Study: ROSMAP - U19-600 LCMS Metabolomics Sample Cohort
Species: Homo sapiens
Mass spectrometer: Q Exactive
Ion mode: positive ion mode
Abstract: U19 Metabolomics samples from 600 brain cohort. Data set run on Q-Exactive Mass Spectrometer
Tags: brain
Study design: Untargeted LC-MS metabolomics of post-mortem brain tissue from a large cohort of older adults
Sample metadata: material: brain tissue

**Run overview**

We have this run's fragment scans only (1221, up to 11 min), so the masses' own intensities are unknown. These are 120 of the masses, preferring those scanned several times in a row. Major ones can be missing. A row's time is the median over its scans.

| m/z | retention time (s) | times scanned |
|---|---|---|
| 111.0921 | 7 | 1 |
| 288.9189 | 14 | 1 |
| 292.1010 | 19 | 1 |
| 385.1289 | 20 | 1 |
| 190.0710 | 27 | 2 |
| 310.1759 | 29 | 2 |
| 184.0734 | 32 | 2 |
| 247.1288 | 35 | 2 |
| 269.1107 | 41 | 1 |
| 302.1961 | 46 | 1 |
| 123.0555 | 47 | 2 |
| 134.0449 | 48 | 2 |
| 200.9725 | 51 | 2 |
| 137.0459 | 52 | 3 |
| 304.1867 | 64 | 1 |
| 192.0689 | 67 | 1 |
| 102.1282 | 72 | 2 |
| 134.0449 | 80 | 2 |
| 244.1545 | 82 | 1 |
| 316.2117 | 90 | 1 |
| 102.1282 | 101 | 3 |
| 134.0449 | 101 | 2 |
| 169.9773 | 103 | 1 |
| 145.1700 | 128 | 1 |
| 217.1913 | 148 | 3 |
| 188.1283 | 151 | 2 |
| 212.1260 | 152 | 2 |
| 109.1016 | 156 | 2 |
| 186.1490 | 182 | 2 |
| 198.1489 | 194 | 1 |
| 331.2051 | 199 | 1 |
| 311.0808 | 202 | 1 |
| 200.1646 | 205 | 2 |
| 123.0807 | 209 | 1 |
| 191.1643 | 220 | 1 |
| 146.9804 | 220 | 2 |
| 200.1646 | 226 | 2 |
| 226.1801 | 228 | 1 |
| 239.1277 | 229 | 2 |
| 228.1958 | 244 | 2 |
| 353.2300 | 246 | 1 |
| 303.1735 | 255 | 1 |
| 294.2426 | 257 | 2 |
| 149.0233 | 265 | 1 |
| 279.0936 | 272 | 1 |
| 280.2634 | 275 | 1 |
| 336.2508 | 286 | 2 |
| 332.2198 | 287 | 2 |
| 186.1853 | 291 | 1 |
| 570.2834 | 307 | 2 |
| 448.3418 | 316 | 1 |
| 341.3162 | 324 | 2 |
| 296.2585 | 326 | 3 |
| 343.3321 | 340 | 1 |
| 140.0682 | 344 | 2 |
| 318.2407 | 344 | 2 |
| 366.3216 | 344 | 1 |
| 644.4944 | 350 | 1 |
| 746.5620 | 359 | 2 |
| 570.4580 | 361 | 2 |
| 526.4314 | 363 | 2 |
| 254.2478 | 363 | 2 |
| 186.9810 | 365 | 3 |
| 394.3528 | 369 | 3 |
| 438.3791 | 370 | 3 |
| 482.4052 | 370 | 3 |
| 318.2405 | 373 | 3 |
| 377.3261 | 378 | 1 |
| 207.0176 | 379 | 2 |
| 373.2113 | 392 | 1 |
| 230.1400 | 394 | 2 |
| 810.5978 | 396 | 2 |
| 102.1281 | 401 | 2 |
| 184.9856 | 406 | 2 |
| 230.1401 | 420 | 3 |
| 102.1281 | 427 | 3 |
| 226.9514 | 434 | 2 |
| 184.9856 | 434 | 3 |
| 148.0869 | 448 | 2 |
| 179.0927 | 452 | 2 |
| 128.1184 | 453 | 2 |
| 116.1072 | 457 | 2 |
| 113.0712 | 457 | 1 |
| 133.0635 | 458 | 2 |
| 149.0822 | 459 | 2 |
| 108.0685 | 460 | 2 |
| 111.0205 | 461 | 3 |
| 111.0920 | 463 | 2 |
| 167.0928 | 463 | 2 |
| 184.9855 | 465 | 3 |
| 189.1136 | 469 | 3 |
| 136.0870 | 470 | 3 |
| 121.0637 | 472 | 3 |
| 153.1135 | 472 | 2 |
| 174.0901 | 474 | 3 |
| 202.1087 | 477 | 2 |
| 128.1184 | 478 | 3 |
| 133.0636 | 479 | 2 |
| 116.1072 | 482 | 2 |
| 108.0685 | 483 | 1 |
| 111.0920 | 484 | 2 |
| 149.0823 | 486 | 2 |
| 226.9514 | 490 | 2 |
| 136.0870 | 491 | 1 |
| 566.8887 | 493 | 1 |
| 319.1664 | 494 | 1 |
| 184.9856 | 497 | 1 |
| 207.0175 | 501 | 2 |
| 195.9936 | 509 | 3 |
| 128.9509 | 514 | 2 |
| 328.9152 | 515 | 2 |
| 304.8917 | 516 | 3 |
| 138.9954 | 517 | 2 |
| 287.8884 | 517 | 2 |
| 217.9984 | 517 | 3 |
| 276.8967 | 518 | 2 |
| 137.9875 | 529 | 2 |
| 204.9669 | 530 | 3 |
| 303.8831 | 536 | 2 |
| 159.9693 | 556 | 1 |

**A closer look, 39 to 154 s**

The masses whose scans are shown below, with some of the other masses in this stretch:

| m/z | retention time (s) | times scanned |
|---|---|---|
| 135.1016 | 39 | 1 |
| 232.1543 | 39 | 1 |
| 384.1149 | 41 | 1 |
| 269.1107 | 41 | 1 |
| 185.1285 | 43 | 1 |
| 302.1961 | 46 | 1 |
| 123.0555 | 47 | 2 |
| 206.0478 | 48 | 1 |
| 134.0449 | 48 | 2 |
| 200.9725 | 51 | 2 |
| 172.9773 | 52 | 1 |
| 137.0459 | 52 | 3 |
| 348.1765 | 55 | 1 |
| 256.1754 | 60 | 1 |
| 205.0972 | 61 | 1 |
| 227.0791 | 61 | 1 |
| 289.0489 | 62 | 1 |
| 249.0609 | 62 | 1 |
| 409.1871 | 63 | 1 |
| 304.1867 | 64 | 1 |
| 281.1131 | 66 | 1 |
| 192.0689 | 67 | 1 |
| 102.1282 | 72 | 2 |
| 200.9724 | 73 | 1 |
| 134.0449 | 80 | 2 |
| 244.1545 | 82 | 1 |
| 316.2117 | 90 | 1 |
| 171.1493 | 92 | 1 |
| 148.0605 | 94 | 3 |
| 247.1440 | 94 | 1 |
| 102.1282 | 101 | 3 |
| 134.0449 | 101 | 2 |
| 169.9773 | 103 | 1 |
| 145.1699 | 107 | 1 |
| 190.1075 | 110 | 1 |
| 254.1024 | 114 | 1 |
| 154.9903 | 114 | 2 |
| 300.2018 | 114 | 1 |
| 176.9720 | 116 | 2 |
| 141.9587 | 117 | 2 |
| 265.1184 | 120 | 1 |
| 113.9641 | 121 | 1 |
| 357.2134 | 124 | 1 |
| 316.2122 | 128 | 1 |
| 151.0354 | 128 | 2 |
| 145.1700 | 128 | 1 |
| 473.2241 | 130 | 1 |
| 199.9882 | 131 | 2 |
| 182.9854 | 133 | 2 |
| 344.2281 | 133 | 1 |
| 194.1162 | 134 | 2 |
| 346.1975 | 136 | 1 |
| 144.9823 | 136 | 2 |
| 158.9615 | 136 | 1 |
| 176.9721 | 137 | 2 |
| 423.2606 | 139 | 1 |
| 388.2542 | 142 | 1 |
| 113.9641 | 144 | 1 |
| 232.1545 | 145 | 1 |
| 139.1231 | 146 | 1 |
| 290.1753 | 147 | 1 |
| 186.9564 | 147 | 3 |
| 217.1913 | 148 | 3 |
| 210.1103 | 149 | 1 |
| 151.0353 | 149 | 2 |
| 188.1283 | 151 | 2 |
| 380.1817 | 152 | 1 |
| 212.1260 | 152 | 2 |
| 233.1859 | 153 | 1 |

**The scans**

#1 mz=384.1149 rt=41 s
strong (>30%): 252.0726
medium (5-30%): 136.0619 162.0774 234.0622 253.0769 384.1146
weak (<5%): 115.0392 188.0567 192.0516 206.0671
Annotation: S-N6-succinyladenosine, C14H17N5O8, [M+H]+, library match (level 2). SMILES O=C(O)CC(Nc1ncnc2c1ncn2C1OC(CO)C(O)C1O)C(=O)O A positional isomer or stereoisomer could give the same spectrum.
Fragment ions:
- m/z 384.1146 C14H18N5O8+ (precursor)
- m/z 136.0619 C5H6N5+ protonated adenine
- m/z 115.0392 C5H7O3+

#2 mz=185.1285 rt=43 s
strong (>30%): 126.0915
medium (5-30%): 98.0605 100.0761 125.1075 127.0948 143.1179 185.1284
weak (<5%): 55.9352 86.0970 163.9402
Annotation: The ion is C9H17N2O2+. Estimated probability 1.00.
Fragment ions:
- m/z 185.1284 C9H17N2O2+ (precursor)
- m/z 143.1179 C7H15N2O+ (C2H2O lost)
- m/z 126.0915 C7H12NO+ (C2H5NO lost)
- m/z 125.1075 C7H13N2+ (C2H4O2 lost)
- m/z 100.0761 C5H10NO+ (C4H7NO lost)
- m/z 98.0605 C5H8NO+ (C4H9NO lost)

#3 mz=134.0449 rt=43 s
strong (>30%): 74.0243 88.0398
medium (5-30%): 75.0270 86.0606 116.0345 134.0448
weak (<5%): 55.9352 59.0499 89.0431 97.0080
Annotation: Aspartic acid, NC(CC(=O)O)C(=O)O; C4H7NO4, [M+H]+. No standard was run. Estimated probability 0.95. Class: Carboxylic acids and derivatives.
Fragment ions:
- m/z 134.0448 C4H8NO4+ (precursor)
- m/z 116.0345 C4H6NO3+ (H2O lost)
- m/z 88.0398 C3H6NO2+ (CH2O2 lost)
- m/z 74.0243 C2H4NO2+ (C2H4O2 lost)
Candidates for C4H7NO4 [M+H]+, with the chance of each:
- 0.95 Aspartic acid, NC(CC(=O)O)C(=O)O
- 0.05 not listed

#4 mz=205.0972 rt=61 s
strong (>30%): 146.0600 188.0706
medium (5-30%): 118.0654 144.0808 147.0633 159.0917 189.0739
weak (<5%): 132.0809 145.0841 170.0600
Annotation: C11H12N2O2, seen as [M+H]+. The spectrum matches Tryptophan, NC(Cc1c[nH]c2ccccc12)C(=O)O (MSI level 2). The spectrum does not separate it from O=C(O)CNCc1c[nH]c2ccccc12.
Fragment ions:
- m/z 188.0706 C11H10NO2+ (NH3 lost)
- m/z 170.0600 C11H8NO+ (H2O + NH3 lost)
- m/z 159.0917 C10H11N2+ (CH2O2 lost)
- m/z 146.0600 C9H8NO+ (C2H5NO lost)
- m/z 144.0808 C10H10N+ (CH3NO2 lost)
- m/z 132.0809 C9H10N+ (C2H3NO2 lost)
- m/z 118.0654 C8H8N+ (C3H5NO2 lost)

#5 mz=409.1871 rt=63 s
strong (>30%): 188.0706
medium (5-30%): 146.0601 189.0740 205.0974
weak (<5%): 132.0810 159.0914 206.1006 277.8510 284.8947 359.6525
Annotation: Comes out with scan 4, and the two masses fit one molecule, C11H12N2O2, as [M+H]+ there and [2M+H]+ here. So this ion is probably C22H25N4O4+.
Fragment ions:
- m/z 205.0974 C11H13N2O2+
- m/z 188.0706 C11H10NO2+
- m/z 146.0601 C9H8NO+

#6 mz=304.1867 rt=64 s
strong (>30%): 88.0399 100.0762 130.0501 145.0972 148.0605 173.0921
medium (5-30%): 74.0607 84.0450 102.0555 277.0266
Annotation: Likely formula C13H25N3O5 ([M+H]+, ion C13H26N3O5+). Estimated probability 0.96. Class: Polypeptides.
Fragment ions:
- m/z 173.0921 C7H13N2O3+
- m/z 148.0605 C5H10NO4+
- m/z 145.0972 C6H13N2O2+
- m/z 130.0501 C5H8NO3+
- m/z 102.0555 C4H8NO2+
- m/z 100.0762 C5H10NO+
- m/z 88.0399 C3H6NO2+
- m/z 84.0450 C4H6NO+
- m/z 74.0607 C3H8NO+
Candidates for C13H25N3O5 [M+H]+, with the chance of each:
- 0.27 Ala-Thr-Leu, CC(C)CC(NC(=O)C(NC(=O)C(C)N)C(C)O)C(=O)O
- 0.07 Ala-Thr-Ile, CCC(C)C(NC(=O)C(NC(=O)C(C)N)C(C)O)C(=O)O
- 0.66 not listed

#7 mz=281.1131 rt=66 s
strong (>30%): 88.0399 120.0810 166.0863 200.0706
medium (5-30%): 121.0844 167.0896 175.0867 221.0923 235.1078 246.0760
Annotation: [M+H]+, C13H16N2O5, NC(CC(=O)O)C(O)=NC(Cc1ccccc1)C(=O)O, Asp-Phe [level 2]. Class: Carboxylic acids and derivatives.
Fragment ions:
- m/z 246.0760 C13H12NO4+ (H2O + NH3 lost)
- m/z 235.1078 C12H15N2O3+ (CH2O2 lost)
- m/z 221.0923 C11H13N2O3+ (C2H4O2 lost)
- m/z 200.0706 C12H10NO2+
- m/z 175.0867 C10H11N2O+
- m/z 166.0863 C9H12NO2+
- m/z 120.0810 C8H10N+ phenylalanine immonium
- m/z 88.0399 C3H6NO2+

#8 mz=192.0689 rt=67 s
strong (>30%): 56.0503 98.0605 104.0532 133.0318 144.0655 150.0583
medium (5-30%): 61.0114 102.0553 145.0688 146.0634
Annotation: Putatively N-acetyl-dl-methionine (C7H13NO3S, [M+H]+): CSCCC(NC(C)=O)C(=O)O Ambiguous: CCCC(=O)NC(CS)C(=O)O fits too. Class: Carboxylic acids and derivatives.
Fragment ions:
- m/z 150.0583 C5H12NO2S+ (C2H2O lost)
- m/z 146.0634 C6H12NOS+ (CH2O2 lost)
- m/z 144.0655 C6H10NO3+ (CH4S lost)
- m/z 133.0318 C5H9O2S+ (C2H5NO lost)
- m/z 104.0532 C4H10NS+ (C3H4O3 lost)
- m/z 102.0553 C4H8NO2+ (C3H6OS lost)
- m/z 98.0605 C5H8NO+ (C2H6O2S lost)
- m/z 61.0114 C2H5S+
- m/z 56.0503 C3H6N+

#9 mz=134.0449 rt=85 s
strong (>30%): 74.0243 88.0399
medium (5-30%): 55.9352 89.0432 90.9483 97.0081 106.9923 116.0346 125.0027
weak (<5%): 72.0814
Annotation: Aspartic acid, NC(CC(=O)O)C(=O)O; C4H7NO4, [M+H]+. No standard was run. Estimated probability 0.95.
Fragment ions:
- m/z 116.0346 C4H6NO3+ (H2O lost)
- m/z 88.0399 C3H6NO2+ (CH2O2 lost)
- m/z 74.0243 C2H4NO2+ (C2H4O2 lost)
Candidates for C4H7NO4 [M+H]+, with the chance of each:
- 0.95 Aspartic acid, NC(CC(=O)O)C(=O)O
- 0.05 not listed

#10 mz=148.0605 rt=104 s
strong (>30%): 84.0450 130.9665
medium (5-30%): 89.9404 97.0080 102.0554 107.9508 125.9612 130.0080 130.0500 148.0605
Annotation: glutamic acid, NC(CCC(=O)O)C(=O)O; C5H9NO4, [M+H]+. No standard was run. Estimated probability 0.94. Class: Carboxylic acids and derivatives.
Fragment ions:
- m/z 148.0605 C5H10NO4+ (precursor)
- m/z 130.0500 C5H8NO3+ (H2O lost)
- m/z 102.0554 C4H8NO2+ (CH2O2 lost)
- m/z 84.0450 C4H6NO+ (CH2O2 + H2O lost)
Candidates for C5H9NO4 [M+H]+, with the chance of each:
- 0.94 glutamic acid, NC(CCC(=O)O)C(=O)O
- 0.06 not listed

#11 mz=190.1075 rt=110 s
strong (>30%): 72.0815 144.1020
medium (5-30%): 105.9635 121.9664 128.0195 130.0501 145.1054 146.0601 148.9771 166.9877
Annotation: The ion is C8H16NO4+. Estimated probability 1.00. Class: Carboxylic acids and derivatives.
Fragment ions:
- m/z 144.1020 C7H14NO2+ (CH2O2 lost)
- m/z 130.0501 C5H8NO3+ (C3H8O lost)
- m/z 72.0815 C4H10N+

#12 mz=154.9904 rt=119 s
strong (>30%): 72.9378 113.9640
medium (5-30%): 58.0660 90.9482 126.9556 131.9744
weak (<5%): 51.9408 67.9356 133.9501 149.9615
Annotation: Reads as inorganic or metal-containing ion. Estimated probability 0.80.

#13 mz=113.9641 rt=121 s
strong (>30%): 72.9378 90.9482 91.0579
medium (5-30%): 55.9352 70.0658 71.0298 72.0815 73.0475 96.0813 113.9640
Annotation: Reads as iron adduct ion (FeC2H4NO+). Estimated probability 0.97.

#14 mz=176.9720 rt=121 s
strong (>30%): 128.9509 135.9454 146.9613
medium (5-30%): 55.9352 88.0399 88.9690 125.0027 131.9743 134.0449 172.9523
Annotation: Reads as inorganic or metal-containing ion. Estimated probability 0.80.

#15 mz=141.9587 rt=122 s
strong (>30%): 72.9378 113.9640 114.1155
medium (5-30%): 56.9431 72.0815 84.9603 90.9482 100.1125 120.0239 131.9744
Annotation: Reads as inorganic or metal-containing ion. Estimated probability 0.80.

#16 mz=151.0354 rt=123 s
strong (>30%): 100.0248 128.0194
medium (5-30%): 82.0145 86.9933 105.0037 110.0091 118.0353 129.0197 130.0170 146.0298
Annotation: Reads as magnesium adduct ion (MgC5H7N2O2+). Estimated probability 0.79.

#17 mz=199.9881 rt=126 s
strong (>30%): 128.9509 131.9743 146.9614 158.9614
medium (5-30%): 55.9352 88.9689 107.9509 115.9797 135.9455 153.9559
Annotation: Reads as inorganic or metal-containing ion. Estimated probability 0.80.

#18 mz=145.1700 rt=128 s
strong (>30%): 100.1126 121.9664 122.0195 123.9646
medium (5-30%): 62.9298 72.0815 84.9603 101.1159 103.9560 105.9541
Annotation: Likely formula C8H20N2 ([M+H]+, ion C8H21N2+). Much of the strong signal is not assigned to this ion.

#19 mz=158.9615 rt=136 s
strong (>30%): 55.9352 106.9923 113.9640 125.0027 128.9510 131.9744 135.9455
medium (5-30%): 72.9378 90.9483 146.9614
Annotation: Reads as salt cluster ion. Estimated probability 0.80.

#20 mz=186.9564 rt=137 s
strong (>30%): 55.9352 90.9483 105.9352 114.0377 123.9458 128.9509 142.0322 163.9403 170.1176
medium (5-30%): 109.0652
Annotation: Reads as inorganic or metal-containing ion. Estimated probability 0.80.

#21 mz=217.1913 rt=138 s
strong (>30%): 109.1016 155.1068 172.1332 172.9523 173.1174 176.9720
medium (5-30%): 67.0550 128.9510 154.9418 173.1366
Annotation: Ion formula probably C11H25N2O2+. This ion alone may not settle the call. Much of the strong signal is not assigned to this ion.

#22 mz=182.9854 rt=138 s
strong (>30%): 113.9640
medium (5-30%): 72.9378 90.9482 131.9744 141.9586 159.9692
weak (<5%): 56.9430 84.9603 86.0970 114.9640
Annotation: Reads as inorganic or metal-containing ion. Estimated probability 0.80.

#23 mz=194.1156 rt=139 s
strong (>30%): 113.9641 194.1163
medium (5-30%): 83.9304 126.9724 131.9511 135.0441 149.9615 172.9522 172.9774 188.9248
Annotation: Reads as inorganic or metal-containing ion. A better scan would help confirm this. Estimated probability 0.78.

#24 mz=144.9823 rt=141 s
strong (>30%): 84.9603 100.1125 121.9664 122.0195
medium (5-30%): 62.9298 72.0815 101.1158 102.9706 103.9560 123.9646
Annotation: Reads as inorganic or metal-containing ion. Estimated probability 0.80.

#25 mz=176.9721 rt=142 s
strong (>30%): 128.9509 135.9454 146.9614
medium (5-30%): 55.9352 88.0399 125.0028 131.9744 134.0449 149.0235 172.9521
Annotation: Reads as inorganic or metal-containing ion. Estimated probability 0.80.

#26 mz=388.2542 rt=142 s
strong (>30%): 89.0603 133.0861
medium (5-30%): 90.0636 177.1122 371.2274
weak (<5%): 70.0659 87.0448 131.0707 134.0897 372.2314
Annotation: Likely Octaethylene glycol, OCCOCCOCCOCCOCCOCCOCCOCCO (C16H34O9, [M+NH4]+). Estimated probability 0.89. Class: Organooxygen compounds.
Fragment ions:
- m/z 177.1122 C8H17O4+
- m/z 133.0861 C6H13O3+
- m/z 89.0603 C4H9O2+
Candidates for C16H34O9 [M+NH4]+, with the chance of each:
- 0.89 Octaethylene glycol, OCCOCCOCCOCCOCCOCCOCCOCCO
- 0.11 not listed

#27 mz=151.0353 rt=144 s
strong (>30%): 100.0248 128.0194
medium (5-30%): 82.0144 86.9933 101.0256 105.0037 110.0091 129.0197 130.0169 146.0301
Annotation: Reads as magnesium adduct ion (MgC5H7N2O2+). Estimated probability 0.79.

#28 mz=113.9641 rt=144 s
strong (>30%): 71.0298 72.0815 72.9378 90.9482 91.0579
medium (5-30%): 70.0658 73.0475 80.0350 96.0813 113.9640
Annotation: Reads as iron adduct ion (FeC2H4NO+). Estimated probability 0.97.

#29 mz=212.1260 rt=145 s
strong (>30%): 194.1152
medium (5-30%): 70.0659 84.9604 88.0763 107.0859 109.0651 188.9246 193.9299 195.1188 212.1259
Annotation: Tentative formulas, best first: C9H19NNaO3+, score 0.13. Mass differences fit H2O to 194.1152. Low-mass fragments fit 88.0763 C4H10NO+.

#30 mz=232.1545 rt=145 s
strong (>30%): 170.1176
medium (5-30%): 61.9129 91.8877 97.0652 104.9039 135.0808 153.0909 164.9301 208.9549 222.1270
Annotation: The ion is C11H22NO4+. A better scan would help confirm this. Estimated probability 0.98.
Fragment ions:
- m/z 170.1176 C9H16NO2+ (C2H6O2 lost)
- m/z 153.0909 C9H13O2+
- m/z 135.0808 C9H11O+
- m/z 97.0652 C6H9O+

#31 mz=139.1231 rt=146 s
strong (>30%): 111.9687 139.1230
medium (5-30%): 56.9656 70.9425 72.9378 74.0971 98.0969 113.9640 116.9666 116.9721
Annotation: Ion formula probably C8H15N2+. The call may need more than this one scan.

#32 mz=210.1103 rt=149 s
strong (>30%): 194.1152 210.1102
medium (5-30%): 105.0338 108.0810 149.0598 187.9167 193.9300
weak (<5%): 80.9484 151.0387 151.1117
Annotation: The ion is C9H17NNaO3+. This ion alone may not settle the call.

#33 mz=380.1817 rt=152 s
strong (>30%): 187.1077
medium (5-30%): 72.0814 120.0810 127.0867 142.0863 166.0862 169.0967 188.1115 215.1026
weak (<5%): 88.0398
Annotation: Tentatively Asp-Val-Phe, CC(C)C(NC(=O)C(N)CC(=O)O)C(=O)NC(Cc1ccccc1)C(=O)O or a related isomer (C18H25N3O6, [M+H]+). Estimated probability 0.67.
Fragment ions:
- m/z 215.1026 C9H15N2O4+
- m/z 187.1077 C8H15N2O3+
- m/z 169.0967 C8H13N2O2+
- m/z 166.0862 C9H12NO2+
- m/z 142.0863 C7H12NO2+
- m/z 127.0867 C6H11N2O+
- m/z 120.0810 C8H10N+
- m/z 72.0814 C4H10N+

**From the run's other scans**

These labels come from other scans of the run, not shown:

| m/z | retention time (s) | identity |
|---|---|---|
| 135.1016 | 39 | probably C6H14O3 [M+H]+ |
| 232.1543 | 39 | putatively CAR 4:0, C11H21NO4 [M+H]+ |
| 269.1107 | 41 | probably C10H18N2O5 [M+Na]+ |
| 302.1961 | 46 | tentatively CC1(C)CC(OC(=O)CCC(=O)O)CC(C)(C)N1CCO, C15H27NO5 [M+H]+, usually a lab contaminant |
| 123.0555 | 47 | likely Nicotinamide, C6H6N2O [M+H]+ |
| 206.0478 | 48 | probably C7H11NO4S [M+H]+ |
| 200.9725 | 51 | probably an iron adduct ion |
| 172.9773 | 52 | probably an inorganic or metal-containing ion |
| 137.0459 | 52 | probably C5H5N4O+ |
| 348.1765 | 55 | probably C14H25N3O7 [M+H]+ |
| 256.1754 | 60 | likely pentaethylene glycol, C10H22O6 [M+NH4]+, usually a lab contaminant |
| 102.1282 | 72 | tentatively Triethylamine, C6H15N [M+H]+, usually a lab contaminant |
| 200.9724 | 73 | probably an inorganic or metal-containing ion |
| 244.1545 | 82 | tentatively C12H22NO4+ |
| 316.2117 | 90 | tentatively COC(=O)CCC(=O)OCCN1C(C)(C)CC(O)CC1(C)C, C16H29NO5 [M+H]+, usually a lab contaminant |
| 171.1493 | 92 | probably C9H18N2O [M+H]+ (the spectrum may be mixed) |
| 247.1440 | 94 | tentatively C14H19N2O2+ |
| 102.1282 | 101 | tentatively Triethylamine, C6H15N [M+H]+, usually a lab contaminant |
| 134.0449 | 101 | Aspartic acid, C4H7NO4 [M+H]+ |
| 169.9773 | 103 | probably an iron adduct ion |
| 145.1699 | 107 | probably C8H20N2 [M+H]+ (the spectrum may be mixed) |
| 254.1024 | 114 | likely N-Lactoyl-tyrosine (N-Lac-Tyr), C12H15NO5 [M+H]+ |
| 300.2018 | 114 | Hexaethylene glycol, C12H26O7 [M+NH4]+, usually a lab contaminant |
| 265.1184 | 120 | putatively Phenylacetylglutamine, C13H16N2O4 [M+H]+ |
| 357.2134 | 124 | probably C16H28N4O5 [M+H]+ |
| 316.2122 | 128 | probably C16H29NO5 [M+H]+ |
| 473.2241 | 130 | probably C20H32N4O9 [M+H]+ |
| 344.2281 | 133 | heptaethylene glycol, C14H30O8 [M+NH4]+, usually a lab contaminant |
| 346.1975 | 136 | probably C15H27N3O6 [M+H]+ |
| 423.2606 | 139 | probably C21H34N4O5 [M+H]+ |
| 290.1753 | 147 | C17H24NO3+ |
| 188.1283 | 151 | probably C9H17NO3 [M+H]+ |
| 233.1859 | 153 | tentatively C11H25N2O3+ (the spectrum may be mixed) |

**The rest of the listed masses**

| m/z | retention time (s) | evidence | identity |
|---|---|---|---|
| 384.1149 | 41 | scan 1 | putatively S-N6-succinyladenosine, C14H17N5O8 [M+H]+ |
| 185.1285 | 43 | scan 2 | C9H17N2O2+ |
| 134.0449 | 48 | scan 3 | Aspartic acid, C4H7NO4 [M+H]+ |
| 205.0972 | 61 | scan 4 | putatively Tryptophan or an isomer, C11H12N2O2 [M+H]+ |
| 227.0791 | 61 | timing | probably [M+Na]+ of the molecule that gives 205.0972 (putatively Tryptophan or an isomer) |
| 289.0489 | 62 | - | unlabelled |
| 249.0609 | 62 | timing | probably [M+2Na-H]+ of the molecule that gives 205.0972 (putatively Tryptophan or an isomer) |
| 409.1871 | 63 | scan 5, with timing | probably [2M+H]+ of the molecule that gives 205.0972 (putatively Tryptophan or an isomer) |
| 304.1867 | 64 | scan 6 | probably C13H25N3O5 [M+H]+ |
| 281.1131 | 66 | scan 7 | putatively Asp-Phe, C13H16N2O5 [M+H]+ |
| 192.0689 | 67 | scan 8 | putatively N-acetyl-dl-methionine or an isomer, C7H13NO3S [M+H]+ |
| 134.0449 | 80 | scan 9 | Aspartic acid, C4H7NO4 [M+H]+ |
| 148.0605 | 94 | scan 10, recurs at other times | glutamic acid, C5H9NO4 [M+H]+ (perhaps background, or a peak's tail) |
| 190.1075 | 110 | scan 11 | C8H16NO4+ |
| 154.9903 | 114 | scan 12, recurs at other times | probably an inorganic or metal-containing ion (perhaps background, or a peak's tail) |
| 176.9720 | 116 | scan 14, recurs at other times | probably an inorganic or metal-containing ion (perhaps background, or a peak's tail) |
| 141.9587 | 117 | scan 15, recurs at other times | probably an inorganic or metal-containing ion (perhaps background, or a peak's tail) |
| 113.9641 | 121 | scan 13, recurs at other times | probably an iron adduct ion (perhaps background, or a peak's tail) |
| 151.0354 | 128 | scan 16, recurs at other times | probably a magnesium adduct ion (perhaps background, or a peak's tail) |
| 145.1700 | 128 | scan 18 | probably C8H20N2 [M+H]+ (the spectrum may be mixed) |
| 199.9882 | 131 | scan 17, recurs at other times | probably an inorganic or metal-containing ion (perhaps background, or a peak's tail) |
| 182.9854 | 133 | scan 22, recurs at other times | probably an inorganic or metal-containing ion (perhaps background, or a peak's tail) |
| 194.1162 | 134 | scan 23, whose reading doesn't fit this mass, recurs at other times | unlabelled (perhaps background, or a peak's tail) |
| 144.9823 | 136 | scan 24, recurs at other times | probably an inorganic or metal-containing ion (perhaps background, or a peak's tail) |
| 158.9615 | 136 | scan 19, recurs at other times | probably a salt cluster ion (perhaps background, or a peak's tail) |
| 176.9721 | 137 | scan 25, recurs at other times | probably an inorganic or metal-containing ion (perhaps background, or a peak's tail) |
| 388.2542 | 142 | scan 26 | likely Octaethylene glycol, C16H34O9 [M+NH4]+, usually a lab contaminant |
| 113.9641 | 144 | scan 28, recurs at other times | probably an iron adduct ion (perhaps background, or a peak's tail) |
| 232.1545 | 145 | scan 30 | probably C11H22NO4+ |
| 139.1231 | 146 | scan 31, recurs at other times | tentatively C8H15N2+ (perhaps background, or a peak's tail) |
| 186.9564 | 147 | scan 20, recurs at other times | probably an inorganic or metal-containing ion (perhaps background, or a peak's tail) |
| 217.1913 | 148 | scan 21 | tentatively C11H25N2O2+ (the spectrum may be mixed) |
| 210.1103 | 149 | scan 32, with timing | probably [M+Na]+ of the molecule that gives 188.1283 (C9H17NO3) |
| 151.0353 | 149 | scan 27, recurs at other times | probably a magnesium adduct ion (perhaps background, or a peak's tail) |
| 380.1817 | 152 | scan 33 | tentatively Asp-Val-Phe or an isomer, C18H25N3O6 [M+H]+ |
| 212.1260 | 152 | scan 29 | unlabelled |

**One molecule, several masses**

- At 61 s, 4 masses probably come from one molecule, putatively Tryptophan or an isomer (C11H12N2O2): 205.0972 [M+H]+, 227.0791 [M+Na]+, 249.0609 [M+2Na-H]+ and 409.1871 [2M+H]+.
- At 151 s, 2 masses probably come from one molecule, C9H17NO3: 188.1283 [M+H]+ and 210.1103 [M+Na]+.